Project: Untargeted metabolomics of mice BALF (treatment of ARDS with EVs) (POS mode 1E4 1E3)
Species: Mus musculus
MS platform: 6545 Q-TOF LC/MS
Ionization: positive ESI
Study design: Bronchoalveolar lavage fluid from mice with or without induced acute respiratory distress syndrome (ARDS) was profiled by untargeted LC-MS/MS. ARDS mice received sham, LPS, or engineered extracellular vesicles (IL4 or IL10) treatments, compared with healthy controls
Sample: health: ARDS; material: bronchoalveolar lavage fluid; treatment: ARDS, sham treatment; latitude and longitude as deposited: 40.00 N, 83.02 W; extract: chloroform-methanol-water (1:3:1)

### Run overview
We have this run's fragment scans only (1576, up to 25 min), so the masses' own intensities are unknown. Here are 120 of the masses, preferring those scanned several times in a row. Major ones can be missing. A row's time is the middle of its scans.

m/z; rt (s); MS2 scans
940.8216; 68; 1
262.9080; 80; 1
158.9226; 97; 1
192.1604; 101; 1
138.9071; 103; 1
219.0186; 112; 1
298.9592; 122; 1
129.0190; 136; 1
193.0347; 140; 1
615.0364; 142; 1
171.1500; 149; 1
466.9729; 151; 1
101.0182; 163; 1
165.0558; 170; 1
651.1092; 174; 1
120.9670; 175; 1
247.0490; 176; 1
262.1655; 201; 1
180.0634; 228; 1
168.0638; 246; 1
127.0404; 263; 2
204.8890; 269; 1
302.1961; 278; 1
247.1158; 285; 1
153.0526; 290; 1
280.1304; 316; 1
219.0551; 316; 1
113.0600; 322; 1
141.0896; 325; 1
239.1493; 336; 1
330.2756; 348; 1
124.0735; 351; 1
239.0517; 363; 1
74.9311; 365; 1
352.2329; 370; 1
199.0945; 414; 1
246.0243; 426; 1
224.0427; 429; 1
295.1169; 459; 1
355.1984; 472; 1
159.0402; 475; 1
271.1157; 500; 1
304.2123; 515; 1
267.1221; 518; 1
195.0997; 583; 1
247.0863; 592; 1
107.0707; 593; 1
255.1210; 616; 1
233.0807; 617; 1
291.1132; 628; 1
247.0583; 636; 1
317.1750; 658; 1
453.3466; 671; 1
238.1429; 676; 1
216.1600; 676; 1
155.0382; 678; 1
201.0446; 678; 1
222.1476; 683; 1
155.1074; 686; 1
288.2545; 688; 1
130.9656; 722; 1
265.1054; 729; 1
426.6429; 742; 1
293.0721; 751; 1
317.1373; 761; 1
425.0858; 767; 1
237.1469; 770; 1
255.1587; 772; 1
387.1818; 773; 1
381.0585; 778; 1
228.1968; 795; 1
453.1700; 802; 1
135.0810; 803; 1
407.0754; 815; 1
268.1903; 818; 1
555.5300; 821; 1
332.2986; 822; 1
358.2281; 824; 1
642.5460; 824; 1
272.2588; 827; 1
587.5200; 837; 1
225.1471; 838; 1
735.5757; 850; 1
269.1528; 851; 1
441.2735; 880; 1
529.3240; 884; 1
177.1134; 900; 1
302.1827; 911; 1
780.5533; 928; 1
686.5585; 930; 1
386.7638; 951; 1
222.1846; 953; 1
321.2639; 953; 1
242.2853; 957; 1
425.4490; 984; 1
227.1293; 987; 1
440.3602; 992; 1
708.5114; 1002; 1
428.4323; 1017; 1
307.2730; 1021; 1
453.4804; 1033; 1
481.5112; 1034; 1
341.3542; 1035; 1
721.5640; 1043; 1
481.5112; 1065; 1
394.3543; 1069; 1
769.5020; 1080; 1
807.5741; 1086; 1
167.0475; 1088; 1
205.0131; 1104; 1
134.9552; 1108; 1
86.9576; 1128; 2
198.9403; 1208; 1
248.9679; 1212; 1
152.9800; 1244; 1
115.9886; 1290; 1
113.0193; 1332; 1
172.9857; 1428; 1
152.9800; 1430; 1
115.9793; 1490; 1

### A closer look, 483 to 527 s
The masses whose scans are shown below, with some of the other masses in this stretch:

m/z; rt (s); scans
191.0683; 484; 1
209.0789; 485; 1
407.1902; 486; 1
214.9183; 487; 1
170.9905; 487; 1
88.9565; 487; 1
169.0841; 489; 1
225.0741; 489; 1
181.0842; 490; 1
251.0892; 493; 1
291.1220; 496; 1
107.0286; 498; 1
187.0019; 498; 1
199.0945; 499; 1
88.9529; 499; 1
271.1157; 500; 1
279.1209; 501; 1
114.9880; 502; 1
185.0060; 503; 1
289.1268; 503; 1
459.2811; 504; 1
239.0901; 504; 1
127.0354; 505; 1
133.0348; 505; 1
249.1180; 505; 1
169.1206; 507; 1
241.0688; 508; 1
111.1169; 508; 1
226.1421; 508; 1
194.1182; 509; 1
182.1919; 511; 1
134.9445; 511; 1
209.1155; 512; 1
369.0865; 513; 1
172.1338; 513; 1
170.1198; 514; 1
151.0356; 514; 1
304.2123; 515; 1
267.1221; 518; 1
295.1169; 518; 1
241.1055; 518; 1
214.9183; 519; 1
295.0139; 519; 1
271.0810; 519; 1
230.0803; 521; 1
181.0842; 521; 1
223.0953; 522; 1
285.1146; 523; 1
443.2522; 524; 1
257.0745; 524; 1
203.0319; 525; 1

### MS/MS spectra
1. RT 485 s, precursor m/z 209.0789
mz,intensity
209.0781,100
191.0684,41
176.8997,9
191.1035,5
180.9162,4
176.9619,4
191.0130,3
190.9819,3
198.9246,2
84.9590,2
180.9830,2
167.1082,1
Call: Best ion formula, uncertain: C9H14NaO4+.
Annotated peaks: m/z 209.0781 C9H14NaO4+ precursor; m/z 191.0684 C9H12NaO3+ loss of H2O

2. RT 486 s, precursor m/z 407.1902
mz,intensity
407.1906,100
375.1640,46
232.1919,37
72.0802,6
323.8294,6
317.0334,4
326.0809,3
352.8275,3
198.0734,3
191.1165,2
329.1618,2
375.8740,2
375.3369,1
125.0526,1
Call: Mass differences fit CH4O to 375.1640. No formula scored well. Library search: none.

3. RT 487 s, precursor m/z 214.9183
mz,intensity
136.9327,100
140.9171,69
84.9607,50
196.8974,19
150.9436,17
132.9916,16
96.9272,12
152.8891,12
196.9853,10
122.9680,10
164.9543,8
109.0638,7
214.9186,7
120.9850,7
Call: Reads as inorganic or metal-containing ion.

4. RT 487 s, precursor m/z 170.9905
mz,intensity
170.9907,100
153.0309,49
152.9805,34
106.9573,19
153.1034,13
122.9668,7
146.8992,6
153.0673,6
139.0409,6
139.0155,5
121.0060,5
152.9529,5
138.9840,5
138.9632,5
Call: Reads as calcium adduct ion (CaC4H7N2OS+).

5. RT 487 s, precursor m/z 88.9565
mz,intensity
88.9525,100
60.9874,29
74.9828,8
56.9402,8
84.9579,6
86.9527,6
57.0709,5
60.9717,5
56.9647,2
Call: Reads as inorganic or metal-containing ion.

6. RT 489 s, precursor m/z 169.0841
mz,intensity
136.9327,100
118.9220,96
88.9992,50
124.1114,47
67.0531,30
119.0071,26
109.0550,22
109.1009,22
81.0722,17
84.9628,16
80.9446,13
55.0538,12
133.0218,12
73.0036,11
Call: No formula scored well. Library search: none.

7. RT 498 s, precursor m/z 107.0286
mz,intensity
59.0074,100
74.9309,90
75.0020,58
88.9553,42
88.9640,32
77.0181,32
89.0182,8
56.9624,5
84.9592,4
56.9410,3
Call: Mass differences fit CH2O to 77.0181, CH4O to 75.0020. No formula scored well. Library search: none.

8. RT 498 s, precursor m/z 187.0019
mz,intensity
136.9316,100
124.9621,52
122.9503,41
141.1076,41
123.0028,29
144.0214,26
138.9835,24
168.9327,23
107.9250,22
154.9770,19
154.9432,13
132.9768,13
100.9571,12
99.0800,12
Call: Reads as inorganic or metal-containing ion.

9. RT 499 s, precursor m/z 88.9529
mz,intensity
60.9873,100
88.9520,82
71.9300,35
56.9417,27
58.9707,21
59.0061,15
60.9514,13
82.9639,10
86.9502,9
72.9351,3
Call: Reads as inorganic or metal-containing ion.

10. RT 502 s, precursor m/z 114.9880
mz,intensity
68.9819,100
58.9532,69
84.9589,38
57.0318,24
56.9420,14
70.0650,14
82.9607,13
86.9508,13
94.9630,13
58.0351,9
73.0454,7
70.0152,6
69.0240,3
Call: Reads as inorganic or metal-containing ion.

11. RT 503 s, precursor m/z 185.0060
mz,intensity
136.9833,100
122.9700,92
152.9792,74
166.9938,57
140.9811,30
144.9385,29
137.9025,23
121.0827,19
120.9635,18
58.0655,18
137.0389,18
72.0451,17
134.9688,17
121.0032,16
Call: Reads as inorganic or metal-containing ion. This scan alone may not settle the call.

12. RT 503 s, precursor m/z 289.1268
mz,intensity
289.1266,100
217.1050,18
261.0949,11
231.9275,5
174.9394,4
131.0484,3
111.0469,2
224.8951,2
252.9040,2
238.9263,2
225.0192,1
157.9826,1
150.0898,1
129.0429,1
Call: Mass differences fit C2H4 to 261.0949. Candidate ion formulas, none certain: C17H21O2S+, score 0.19. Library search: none.

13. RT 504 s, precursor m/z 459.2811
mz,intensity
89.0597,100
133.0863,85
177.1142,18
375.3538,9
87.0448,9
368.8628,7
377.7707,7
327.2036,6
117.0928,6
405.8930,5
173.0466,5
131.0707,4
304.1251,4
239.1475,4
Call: No formula scored well. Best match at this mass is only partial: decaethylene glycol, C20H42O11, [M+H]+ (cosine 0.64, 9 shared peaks).

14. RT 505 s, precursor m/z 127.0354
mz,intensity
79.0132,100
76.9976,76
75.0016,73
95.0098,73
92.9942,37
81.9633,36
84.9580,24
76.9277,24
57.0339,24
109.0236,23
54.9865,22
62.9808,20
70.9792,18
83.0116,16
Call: Reads as magnesium adduct ion (MgC3H7N2O2+).

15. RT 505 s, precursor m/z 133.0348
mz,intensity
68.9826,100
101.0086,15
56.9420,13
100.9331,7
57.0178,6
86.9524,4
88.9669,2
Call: Reads as magnesium adduct ion (MgC3H9O4+).

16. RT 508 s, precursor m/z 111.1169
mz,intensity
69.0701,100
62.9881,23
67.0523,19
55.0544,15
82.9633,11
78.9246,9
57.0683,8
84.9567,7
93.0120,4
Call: C8H15+; most likely C8H16O as [M+H-H2O]+. No structure assigned. This scan alone may not settle the call.
Structure candidates for C8H16O [M+H-H2O]+, most likely first: Octanal, CCCCCCCC=O (0.20); 1-Octen-3-ol, C=CC(O)CCCCC (0.10); 2-Octanone, CCCCCCC(C)=O (0.05); none of these (0.65)
Annotated peaks: m/z 69.0701 C5H9+ loss of C3H6; m/z 55.0544 C4H7+ loss of C4H8

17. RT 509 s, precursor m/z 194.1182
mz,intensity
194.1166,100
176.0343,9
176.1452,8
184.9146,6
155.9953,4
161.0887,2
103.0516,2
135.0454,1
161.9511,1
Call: Best ion formula, uncertain: C11H16NO2+.

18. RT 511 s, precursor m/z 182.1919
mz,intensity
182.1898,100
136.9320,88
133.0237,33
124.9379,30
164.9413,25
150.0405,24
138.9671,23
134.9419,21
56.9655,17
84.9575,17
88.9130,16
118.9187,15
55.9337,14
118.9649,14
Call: Best ion formula, uncertain: C12H24N+. This scan alone may not settle the call. Some main peaks are unassigned, so the spectrum may be mixed.

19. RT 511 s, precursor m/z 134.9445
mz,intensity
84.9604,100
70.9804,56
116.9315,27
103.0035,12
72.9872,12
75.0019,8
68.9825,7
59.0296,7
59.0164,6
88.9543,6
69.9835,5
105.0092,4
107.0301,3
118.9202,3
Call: Reads as inorganic or metal-containing ion.

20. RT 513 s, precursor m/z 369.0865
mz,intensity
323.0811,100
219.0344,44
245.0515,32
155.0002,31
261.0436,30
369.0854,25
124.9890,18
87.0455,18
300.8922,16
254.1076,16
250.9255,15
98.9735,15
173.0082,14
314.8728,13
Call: Mass differences fit CH2O2 to 323.0811. Candidate ion formulas, none certain: C13H21O10S+, score 0.14. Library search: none.

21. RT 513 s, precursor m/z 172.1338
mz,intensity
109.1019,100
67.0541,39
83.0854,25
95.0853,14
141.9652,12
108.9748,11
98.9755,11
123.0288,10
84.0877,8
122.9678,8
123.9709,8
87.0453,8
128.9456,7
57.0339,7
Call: Composition C9H18NO2+; not identified further. This scan alone may not settle the call.
Annotated peaks: m/z 109.1019 C8H13+ loss of CH5NO2; m/z 95.0853 C7H11+ loss of C2H7NO2; m/z 83.0854 C6H11+ loss of C3H7NO2; m/z 67.0541 C5H7+; m/z 57.0339 C3H5O+

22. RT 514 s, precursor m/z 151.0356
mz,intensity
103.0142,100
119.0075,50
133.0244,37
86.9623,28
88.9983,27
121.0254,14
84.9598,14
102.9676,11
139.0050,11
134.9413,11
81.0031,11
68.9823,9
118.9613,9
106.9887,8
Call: Mass differences fit H2O to 133.0244, CH2O to 121.0254. No formula scored well. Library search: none.

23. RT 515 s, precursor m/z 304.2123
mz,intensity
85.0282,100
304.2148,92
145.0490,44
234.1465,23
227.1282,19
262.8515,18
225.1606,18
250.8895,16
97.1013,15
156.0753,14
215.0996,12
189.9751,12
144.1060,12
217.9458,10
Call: No formula scored well. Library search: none.

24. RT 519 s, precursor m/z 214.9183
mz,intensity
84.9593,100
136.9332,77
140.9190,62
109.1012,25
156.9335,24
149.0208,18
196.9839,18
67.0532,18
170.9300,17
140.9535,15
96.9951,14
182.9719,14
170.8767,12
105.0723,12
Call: Reads as inorganic or metal-containing ion.

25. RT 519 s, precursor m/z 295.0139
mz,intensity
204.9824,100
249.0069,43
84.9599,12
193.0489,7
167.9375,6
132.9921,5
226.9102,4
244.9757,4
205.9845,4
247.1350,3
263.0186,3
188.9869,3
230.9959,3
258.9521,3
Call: Reads as inorganic or metal-containing ion.

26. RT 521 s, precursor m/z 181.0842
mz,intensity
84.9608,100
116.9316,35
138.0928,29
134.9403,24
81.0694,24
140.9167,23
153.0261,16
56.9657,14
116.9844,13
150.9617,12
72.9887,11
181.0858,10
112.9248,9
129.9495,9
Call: Best ion formula, uncertain: C8H14NaO3+. This ion alone may not settle the call. Some main peaks are unassigned, so the spectrum may be mixed.

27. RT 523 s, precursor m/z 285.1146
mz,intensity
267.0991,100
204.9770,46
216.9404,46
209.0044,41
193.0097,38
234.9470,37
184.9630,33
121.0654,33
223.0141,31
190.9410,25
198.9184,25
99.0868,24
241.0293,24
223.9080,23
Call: No formula scored well. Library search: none.

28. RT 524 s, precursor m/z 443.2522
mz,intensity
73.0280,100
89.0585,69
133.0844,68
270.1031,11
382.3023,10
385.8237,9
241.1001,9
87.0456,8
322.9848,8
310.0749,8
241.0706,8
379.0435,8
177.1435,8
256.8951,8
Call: Best ion formula, uncertain: C19H39O11+. This ion alone may not settle the call.

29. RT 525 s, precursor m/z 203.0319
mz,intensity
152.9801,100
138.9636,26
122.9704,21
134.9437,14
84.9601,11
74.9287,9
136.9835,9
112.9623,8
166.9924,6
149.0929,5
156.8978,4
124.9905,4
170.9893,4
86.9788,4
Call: Reads as inorganic or metal-containing ion.

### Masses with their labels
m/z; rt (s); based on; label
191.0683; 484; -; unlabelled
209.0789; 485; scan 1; tentatively C9H14NaO4+
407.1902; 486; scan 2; unlabelled
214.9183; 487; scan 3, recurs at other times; probably an inorganic or metal-containing ion (perhaps background, or a peak's tail)
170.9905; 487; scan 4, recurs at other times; probably a calcium adduct ion (perhaps background, or a peak's tail)
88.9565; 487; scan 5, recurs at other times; probably an inorganic or metal-containing ion (perhaps background, or a peak's tail)
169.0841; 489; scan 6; unlabelled
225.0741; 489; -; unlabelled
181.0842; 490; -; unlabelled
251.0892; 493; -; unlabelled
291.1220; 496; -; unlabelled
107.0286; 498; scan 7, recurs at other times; unlabelled (perhaps background, or a peak's tail)
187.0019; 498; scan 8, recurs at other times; probably an inorganic or metal-containing ion (perhaps background, or a peak's tail)
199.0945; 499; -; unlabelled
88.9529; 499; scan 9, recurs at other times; probably an inorganic or metal-containing ion (perhaps background, or a peak's tail)
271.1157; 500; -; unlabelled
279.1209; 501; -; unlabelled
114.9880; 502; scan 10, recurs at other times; probably an inorganic or metal-containing ion (perhaps background, or a peak's tail)
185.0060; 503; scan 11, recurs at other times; probably an inorganic or metal-containing ion (perhaps background, or a peak's tail)
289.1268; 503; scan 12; unlabelled
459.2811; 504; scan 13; unlabelled
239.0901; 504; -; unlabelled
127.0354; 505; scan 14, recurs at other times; probably a magnesium adduct ion (perhaps background, or a peak's tail)
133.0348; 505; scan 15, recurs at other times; probably a magnesium adduct ion (perhaps background, or a peak's tail)
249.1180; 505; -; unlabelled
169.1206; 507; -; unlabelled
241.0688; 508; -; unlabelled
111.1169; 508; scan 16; probably C8H16O [M+H-H2O]+
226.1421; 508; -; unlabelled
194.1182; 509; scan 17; tentatively C11H16NO2+
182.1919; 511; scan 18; tentatively C12H24N+ (the spectrum may be mixed)
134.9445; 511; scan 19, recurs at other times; probably an inorganic or metal-containing ion (perhaps background, or a peak's tail)
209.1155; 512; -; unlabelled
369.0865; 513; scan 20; unlabelled
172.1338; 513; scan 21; probably C9H18NO2+
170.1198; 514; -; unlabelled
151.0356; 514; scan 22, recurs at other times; unlabelled (perhaps background, or a peak's tail)
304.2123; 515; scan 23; unlabelled
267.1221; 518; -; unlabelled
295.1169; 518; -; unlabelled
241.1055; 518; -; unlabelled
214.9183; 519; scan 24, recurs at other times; probably an inorganic or metal-containing ion (perhaps background, or a peak's tail)
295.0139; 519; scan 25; probably an inorganic or metal-containing ion
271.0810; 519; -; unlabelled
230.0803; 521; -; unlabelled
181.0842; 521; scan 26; tentatively C8H14NaO3+ (the spectrum may be mixed)
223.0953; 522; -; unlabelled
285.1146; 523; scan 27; unlabelled
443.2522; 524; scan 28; tentatively C19H39O11+
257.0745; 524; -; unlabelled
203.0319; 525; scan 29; probably an inorganic or metal-containing ion